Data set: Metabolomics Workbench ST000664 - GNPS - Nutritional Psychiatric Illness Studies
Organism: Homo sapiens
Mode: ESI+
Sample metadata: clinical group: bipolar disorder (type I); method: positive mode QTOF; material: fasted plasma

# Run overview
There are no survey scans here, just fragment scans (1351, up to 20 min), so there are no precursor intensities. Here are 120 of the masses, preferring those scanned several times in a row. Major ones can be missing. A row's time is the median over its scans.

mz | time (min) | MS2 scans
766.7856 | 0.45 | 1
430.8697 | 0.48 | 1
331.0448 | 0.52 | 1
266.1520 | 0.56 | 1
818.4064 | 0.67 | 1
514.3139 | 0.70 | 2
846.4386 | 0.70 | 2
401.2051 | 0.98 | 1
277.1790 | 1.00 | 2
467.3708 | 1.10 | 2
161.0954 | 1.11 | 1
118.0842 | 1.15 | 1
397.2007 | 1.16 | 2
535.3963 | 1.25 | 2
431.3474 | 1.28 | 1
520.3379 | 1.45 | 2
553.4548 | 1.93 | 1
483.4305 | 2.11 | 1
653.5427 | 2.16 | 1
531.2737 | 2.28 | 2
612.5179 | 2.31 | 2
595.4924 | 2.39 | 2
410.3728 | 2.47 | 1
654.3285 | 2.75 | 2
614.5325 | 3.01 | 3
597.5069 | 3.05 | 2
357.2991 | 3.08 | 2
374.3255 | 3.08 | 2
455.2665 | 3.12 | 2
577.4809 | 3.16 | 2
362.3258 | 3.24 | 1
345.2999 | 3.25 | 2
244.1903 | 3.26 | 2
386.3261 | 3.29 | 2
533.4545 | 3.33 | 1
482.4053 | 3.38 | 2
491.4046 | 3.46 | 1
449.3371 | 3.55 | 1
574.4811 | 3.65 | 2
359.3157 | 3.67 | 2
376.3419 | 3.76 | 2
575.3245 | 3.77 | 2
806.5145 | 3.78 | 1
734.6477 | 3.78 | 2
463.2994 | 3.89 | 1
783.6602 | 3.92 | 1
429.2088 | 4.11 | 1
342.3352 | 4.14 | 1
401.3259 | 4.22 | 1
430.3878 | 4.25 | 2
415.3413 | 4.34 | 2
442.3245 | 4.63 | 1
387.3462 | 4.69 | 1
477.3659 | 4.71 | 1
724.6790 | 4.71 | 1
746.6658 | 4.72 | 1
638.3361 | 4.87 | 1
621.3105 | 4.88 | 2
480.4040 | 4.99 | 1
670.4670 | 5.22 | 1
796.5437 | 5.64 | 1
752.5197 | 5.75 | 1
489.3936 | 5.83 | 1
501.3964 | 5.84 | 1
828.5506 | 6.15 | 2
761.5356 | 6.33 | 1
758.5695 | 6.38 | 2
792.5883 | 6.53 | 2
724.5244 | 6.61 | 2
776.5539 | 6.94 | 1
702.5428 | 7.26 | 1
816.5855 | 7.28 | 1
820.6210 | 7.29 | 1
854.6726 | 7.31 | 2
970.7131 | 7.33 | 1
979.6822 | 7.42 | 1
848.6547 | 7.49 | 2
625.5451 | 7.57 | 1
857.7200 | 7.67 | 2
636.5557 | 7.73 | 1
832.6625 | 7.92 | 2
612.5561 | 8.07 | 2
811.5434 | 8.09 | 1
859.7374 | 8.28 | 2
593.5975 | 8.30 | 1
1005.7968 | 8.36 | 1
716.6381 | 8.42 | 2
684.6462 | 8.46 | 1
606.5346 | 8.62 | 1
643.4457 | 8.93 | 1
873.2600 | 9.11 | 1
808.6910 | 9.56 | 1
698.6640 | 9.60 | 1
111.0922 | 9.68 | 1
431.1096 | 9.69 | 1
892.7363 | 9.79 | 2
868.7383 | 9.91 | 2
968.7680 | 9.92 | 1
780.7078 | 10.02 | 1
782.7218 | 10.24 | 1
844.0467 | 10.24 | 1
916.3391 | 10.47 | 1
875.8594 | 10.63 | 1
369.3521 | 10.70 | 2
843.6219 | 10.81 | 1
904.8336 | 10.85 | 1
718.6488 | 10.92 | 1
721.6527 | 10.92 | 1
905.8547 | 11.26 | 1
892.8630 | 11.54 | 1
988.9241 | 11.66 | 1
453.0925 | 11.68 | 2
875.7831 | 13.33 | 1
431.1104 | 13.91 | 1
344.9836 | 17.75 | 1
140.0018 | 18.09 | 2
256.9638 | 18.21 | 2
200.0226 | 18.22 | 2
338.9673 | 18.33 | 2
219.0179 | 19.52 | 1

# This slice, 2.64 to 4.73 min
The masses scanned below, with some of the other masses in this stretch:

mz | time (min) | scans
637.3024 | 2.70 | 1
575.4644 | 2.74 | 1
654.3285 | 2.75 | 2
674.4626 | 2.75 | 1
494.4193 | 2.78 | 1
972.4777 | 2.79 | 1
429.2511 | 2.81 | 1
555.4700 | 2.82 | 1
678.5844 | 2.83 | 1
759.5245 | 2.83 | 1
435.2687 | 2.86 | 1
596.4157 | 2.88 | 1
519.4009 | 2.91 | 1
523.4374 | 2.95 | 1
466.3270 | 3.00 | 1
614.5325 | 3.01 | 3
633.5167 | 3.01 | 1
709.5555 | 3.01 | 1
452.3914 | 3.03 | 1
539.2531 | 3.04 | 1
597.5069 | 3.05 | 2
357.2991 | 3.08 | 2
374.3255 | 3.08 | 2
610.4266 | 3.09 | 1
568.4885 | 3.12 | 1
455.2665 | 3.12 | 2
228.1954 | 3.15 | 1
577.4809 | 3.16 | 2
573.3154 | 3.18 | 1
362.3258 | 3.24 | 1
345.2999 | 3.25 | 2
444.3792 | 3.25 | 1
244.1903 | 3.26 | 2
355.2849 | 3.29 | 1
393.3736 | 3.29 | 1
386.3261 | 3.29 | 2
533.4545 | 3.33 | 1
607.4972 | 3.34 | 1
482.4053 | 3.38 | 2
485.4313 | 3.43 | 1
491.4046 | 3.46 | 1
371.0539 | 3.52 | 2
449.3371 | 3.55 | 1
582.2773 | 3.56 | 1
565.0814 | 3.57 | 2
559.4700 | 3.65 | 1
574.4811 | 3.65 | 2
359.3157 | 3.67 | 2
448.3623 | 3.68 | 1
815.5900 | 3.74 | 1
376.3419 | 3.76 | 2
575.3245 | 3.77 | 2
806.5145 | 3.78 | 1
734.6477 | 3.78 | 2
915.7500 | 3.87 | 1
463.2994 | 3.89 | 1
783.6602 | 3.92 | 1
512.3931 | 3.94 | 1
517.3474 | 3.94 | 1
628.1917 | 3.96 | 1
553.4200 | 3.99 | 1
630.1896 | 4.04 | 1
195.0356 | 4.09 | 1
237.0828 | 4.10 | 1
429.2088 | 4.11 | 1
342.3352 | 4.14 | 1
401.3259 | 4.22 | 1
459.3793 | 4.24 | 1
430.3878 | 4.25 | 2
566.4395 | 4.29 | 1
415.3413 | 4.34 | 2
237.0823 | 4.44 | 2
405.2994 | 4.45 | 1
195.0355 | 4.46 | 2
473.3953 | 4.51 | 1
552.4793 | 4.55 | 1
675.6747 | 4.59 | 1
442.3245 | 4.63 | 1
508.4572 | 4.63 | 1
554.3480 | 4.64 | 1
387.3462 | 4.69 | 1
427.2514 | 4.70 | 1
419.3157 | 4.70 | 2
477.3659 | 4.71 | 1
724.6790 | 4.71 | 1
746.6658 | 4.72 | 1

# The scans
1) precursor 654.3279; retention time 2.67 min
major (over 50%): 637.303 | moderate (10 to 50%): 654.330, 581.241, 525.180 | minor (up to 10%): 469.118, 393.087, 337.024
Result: [M+NH4]+ of C33H50O8P2; best candidate, uncertain: CC(C)(C)c1ccc(OP2(=O)OCC3(CO2)COP(=O)(Oc2ccc(C(C)(C)C)cc2C(C)(C)C)OC3)c(C(C)(C)C)c1. (p = 0.63).
Ranked candidates for C33H50O8P2 [M+NH4]+:
  CC(C)(C)c1ccc(OP2(=O)OCC3(CO2)COP(=O)(Oc2ccc(C(C)(C)C)cc2C(C)(C)C)OC3)c(C(C)(C)C)c1: 63%
  something else: 37%
Peak assignments:
  654.330: precursor
  637.303: C33H51O8P2+
  581.241: C29H43O8P2+
  525.180: C25H35O8P2+
  393.087: C15H23O8P2+
  337.024: C11H15O8P2+

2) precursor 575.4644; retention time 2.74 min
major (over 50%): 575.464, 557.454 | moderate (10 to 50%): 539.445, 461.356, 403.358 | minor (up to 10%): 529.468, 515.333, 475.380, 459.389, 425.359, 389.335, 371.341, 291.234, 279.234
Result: Tentative composition C36H63O5+. This scan alone may not settle the call. (p = 0.76).
Peak assignments:
  575.464: precursor
  557.454: C36H61O4+
  539.445: C36H59O3+
  475.380: C30H51O4+
  403.358: C27H47O2+
  291.234: C19H31O2+
  279.234: C18H31O2+

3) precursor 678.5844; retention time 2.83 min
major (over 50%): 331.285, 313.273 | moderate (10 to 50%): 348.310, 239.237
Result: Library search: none. Ranked ion formulas (unconfirmed): C38H80NO8+ 0.11.

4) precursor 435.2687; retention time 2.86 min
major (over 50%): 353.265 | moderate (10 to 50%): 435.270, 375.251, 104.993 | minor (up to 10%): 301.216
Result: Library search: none. Ranked ion formulas (unconfirmed): C20H39N2O8+ 0.16. Mass differences fit C2H4O2 to 375.251.

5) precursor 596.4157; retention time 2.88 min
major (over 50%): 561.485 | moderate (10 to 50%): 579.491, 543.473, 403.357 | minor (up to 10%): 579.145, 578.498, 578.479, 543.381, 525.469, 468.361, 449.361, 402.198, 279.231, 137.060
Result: Tentative composition C33H58NO8+. Some main peaks are unassigned, so the spectrum may be mixed.

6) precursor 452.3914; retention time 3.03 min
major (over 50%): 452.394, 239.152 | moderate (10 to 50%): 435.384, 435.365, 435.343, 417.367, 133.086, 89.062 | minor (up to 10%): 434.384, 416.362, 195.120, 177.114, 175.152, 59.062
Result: Tentative composition C24H54NO6+. This scan alone may not settle the call.

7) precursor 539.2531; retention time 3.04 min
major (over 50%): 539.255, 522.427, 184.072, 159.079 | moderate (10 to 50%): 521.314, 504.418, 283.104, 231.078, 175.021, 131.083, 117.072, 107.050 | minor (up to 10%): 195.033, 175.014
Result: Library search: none. Formula: undetermined. Small ions: 107.050 C7H7O+.

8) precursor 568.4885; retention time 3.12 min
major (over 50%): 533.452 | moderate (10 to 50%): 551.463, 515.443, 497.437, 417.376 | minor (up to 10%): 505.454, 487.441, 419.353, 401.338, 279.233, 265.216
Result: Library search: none. Formula: undetermined. Mass differences fit NH3 to 551.463, H2O + NH3 to 533.452.

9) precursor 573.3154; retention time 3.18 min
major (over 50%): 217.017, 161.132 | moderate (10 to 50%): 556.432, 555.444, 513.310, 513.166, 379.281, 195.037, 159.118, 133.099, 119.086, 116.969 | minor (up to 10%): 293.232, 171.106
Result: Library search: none. Formula: undetermined. Small ions: 161.132 C12H17+, 159.118 C12H15+, 119.086 C9H11+.

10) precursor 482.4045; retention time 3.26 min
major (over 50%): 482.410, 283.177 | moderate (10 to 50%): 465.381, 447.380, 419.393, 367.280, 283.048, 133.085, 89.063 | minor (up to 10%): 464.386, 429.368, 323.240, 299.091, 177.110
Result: Composition C25H56NO7+; not identified further. This scan alone may not settle the call.

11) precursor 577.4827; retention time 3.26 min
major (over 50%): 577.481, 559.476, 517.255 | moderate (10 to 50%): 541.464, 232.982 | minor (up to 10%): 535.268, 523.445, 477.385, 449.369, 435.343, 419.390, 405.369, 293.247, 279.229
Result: Tentative composition C36H65O5+. This scan alone may not settle the call.

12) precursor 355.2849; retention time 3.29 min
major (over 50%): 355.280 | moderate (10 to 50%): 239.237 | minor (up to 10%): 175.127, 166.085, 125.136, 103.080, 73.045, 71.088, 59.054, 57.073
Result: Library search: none. Ranked ion formulas (unconfirmed): C21H39O4+ 0.11.

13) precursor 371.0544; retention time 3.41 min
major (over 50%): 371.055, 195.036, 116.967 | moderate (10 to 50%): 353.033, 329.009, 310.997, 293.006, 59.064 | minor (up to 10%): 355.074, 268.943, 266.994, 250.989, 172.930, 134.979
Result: Tentative composition C22H11O6+. May be an in-source fragment. Some main peaks are unassigned, so the spectrum may be mixed.

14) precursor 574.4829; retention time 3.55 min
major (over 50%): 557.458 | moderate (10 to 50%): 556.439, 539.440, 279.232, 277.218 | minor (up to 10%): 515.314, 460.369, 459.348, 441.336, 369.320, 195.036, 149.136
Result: Tentative composition C36H64NO4+. (p = 0.70).
Ranked candidates for C36H60O4 [M+NH4]+:
  CCC=CCC=CCC=CCCCCCCCC(=O)OC(CCCCCCC=CCC=CCCCCC)C(=O)O: 6%
  something else: 94%
Peak assignments:
  557.458: C36H61O4+
  459.348: C29H47O4+
  279.232: C18H31O2+
  277.218: C18H29O2+

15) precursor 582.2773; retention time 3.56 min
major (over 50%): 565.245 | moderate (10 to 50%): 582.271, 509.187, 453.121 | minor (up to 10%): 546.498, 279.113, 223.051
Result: Tentative composition C29H46NO7P2+.

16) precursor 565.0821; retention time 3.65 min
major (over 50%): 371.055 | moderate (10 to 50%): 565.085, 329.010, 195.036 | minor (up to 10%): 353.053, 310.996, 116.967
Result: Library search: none. Ranked ion formulas (unconfirmed): C27H22N2O8PS+ 0.09.

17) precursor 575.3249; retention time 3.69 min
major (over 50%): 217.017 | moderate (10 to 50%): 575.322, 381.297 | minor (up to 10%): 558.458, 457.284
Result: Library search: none. Ranked ion formulas (unconfirmed): C31H48N2O6P+ 0.64. Top candidate: [M+H]+ of C31H47N2O6P.

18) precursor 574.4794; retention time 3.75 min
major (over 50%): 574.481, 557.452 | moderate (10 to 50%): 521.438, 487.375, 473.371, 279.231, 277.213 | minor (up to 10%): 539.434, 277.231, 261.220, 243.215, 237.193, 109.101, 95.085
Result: Tentative composition C36H64NO4+. This scan alone may not settle the call.

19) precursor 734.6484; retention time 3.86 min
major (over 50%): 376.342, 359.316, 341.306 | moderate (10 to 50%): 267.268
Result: A weak lead: MG 18:0, C21H42O4, [2M+NH4]+. This ion alone may not settle the call. (p = 0.51).
Peak assignments:
  376.342: C21H46NO4+
  359.316: C21H43O4+
  341.306: C21H41O3+
  267.268: C18H35O+

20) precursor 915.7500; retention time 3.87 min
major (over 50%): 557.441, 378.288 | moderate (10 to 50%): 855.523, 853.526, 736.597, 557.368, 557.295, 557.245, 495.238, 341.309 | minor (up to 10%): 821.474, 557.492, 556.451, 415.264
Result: Tentative composition C52H104N2O8P+.

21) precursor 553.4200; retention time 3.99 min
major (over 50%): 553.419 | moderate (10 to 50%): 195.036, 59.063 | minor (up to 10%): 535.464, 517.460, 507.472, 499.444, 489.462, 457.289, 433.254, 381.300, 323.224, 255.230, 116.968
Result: Tentative composition C31H57N2O6+. This ion alone may not settle the call.

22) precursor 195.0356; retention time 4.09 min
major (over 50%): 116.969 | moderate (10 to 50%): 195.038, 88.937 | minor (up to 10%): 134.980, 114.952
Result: Reads as inorganic or metal-containing ion. (p = 0.80)

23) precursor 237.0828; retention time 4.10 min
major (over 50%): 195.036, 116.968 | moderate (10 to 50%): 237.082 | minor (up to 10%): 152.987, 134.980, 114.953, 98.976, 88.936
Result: Reads as inorganic or metal-containing ion. (p = 0.93)

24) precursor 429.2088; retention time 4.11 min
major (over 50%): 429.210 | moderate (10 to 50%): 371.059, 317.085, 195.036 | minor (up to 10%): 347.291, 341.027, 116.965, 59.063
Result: Tentative composition C20H38NaO4S2+. This ion alone may not settle the call.

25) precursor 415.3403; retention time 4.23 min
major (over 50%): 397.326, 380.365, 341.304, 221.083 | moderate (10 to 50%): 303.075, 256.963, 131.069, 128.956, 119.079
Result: Composition C24H47O5+; not identified further. This scan alone may not settle the call.

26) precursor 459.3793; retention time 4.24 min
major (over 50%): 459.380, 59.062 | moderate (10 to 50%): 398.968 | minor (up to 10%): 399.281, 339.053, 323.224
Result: Tentative composition C25H51N2O5+. This ion alone may not settle the call.

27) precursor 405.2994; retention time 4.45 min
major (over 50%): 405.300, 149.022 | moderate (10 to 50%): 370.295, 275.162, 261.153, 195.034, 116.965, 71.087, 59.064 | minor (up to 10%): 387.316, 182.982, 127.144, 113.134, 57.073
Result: Composition C25H41O4+; not identified further. This scan alone may not settle the call.

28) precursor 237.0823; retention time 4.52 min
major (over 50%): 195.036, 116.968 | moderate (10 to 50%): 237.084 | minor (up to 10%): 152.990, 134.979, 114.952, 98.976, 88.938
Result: Reads as inorganic or metal-containing ion. (p = 0.93)

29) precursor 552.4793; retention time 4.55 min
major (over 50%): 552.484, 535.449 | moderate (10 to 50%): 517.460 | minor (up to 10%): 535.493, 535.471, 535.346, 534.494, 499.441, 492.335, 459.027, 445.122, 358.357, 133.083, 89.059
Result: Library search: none. Ranked ion formulas (unconfirmed): C37H62NO2+ 0.12.

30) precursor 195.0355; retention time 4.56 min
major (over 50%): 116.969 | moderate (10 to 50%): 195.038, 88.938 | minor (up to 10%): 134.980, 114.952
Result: Reads as inorganic or metal-containing ion. (p = 0.80)

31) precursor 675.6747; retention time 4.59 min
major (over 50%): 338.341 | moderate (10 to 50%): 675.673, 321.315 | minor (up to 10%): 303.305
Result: Composition C44H87N2O2+; not identified further. (p = 0.98).
Peak assignments:
  675.673: precursor
  338.341: C22H44NO+
  321.315: C22H41O+
  303.305: C22H39+

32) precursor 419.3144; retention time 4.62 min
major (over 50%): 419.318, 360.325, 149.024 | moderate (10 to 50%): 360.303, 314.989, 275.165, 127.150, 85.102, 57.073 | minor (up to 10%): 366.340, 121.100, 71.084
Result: Composition C26H43O4+; not identified further.

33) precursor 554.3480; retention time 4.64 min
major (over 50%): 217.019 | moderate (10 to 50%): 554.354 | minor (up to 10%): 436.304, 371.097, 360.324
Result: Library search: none. Ranked ion formulas (unconfirmed): C30H52NO6S+ 0.10.

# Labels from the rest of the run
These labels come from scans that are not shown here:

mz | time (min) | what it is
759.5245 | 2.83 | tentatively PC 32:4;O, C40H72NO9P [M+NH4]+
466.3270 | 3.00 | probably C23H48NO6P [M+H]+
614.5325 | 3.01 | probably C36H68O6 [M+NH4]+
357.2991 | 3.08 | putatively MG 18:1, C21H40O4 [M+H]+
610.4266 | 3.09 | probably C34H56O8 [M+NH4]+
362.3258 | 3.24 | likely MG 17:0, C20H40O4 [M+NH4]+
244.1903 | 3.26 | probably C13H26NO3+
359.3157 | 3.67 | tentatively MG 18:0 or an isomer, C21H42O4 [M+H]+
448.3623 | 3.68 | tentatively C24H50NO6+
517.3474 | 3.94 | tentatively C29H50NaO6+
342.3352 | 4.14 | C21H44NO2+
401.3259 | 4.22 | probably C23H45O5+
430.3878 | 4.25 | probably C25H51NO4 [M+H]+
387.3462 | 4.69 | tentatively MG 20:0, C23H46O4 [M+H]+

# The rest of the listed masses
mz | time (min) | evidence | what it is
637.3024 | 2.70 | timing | probably [M+H]+ of the molecule that gives 654.3285 (C33H50O8P2), usually a lab contaminant
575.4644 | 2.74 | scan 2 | tentatively C36H63O5+
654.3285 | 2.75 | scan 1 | tentatively CC(C)(C)c1ccc(OP2(=O)OCC3(CO2)COP(=O)(Oc2ccc(C(C)(C)C)cc2C(C)(C)C)OC3)c(C(C)(C)C)c1, C33H50O8P2 [M+NH4]+, usually a lab contaminant
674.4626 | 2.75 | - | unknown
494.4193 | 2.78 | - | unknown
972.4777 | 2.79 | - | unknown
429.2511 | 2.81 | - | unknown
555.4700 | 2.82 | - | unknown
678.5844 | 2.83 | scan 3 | unknown
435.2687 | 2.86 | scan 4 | unknown
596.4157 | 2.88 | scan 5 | tentatively C33H58NO8+ (the spectrum may be mixed)
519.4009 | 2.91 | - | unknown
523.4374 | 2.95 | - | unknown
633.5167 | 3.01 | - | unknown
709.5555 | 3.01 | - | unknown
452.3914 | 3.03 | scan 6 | tentatively C24H54NO6+, in a PEG-type series, so probably a contaminant
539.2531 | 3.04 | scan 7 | unknown
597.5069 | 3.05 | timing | probably [M+H]+ of the molecule that gives 614.5325 (C36H68O6)
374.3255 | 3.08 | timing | probably [M+NH4]+ of the molecule that gives 357.2991 (putatively MG 18:1)
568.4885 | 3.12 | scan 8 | unknown
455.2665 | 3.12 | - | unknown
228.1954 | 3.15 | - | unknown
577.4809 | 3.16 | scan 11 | tentatively C36H65O5+
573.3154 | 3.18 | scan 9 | unknown
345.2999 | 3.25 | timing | probably [M+H]+ of the molecule that gives 362.3258 (likely MG 17:0)
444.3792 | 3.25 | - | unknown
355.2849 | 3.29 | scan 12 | unknown
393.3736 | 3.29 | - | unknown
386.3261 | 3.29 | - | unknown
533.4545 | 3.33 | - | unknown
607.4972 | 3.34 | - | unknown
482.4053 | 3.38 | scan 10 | probably C25H56NO7+
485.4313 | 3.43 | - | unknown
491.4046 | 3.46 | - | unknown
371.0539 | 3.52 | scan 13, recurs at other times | tentatively C22H11O6+ (the spectrum may be mixed) (perhaps background, or a peak's tail)
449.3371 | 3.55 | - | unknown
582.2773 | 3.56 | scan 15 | tentatively C29H46NO7P2+
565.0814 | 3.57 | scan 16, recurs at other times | unknown (perhaps background, or a peak's tail)
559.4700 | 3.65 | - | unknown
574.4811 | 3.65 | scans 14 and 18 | tentatively C36H64NO4+
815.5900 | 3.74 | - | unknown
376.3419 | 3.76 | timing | probably [M+NH4]+ of the molecule that gives 734.6477 (tentatively MG 18:0)
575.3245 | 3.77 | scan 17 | unknown
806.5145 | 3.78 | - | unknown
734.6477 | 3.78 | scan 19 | tentatively MG 18:0, C21H42O4 [2M+NH4]+
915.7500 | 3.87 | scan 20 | tentatively C52H104N2O8P+
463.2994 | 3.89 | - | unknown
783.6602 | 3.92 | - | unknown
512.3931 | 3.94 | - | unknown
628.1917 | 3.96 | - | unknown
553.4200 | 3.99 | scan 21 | tentatively C31H57N2O6+
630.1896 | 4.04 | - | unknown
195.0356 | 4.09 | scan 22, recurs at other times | probably an inorganic or metal-containing ion (perhaps background, or a peak's tail)
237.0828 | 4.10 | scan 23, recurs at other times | probably an inorganic or metal-containing ion (perhaps background, or a peak's tail)
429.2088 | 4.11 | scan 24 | tentatively C20H38NaO4S2+
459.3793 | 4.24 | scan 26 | tentatively C25H51N2O5+
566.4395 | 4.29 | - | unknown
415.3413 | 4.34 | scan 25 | probably C24H47O5+
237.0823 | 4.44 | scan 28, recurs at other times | probably an inorganic or metal-containing ion (perhaps background, or a peak's tail)
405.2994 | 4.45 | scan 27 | probably C25H41O4+
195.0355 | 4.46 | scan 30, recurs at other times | probably an inorganic or metal-containing ion (perhaps background, or a peak's tail)
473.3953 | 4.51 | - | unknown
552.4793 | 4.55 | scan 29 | unknown
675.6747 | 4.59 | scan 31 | C44H87N2O2+
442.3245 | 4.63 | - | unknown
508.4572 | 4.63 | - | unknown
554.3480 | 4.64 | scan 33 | unknown
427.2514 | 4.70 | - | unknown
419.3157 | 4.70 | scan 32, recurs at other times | probably C26H43O4+ (perhaps background, or a peak's tail)
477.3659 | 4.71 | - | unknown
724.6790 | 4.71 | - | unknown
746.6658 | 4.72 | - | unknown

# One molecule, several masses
- At 2.75 min, 2 masses probably come from one molecule, tentatively CC(C)(C)c1ccc(OP2(=O)OCC3(CO2)COP(=O)(Oc2ccc(C(C)(C)C)cc2C(C)(C)C)OC3)c(C(C)(C)C)c1 (C33H50O8P2), usually a lab contaminant: 654.3285 [M+NH4]+ and 637.3024 [M+H]+.
- At 3.01 min, 2 masses probably come from one molecule, C36H68O6: 614.5325 [M+NH4]+ and 597.5069 [M+H]+.
- At 3.08 min, 2 masses probably come from one molecule, putatively MG 18:1 (C21H40O4): 357.2991 [M+H]+ and 374.3255 [M+NH4]+.
- At 3.24 min, 2 masses probably come from one molecule, likely MG 17:0 (C20H40O4): 362.3258 [M+NH4]+ and 345.2999 [M+H]+.
- At 3.78 min, 2 masses probably come from one molecule, tentatively MG 18:0 (C21H42O4): 734.6477 [2M+NH4]+ and 376.3419 [M+NH4]+.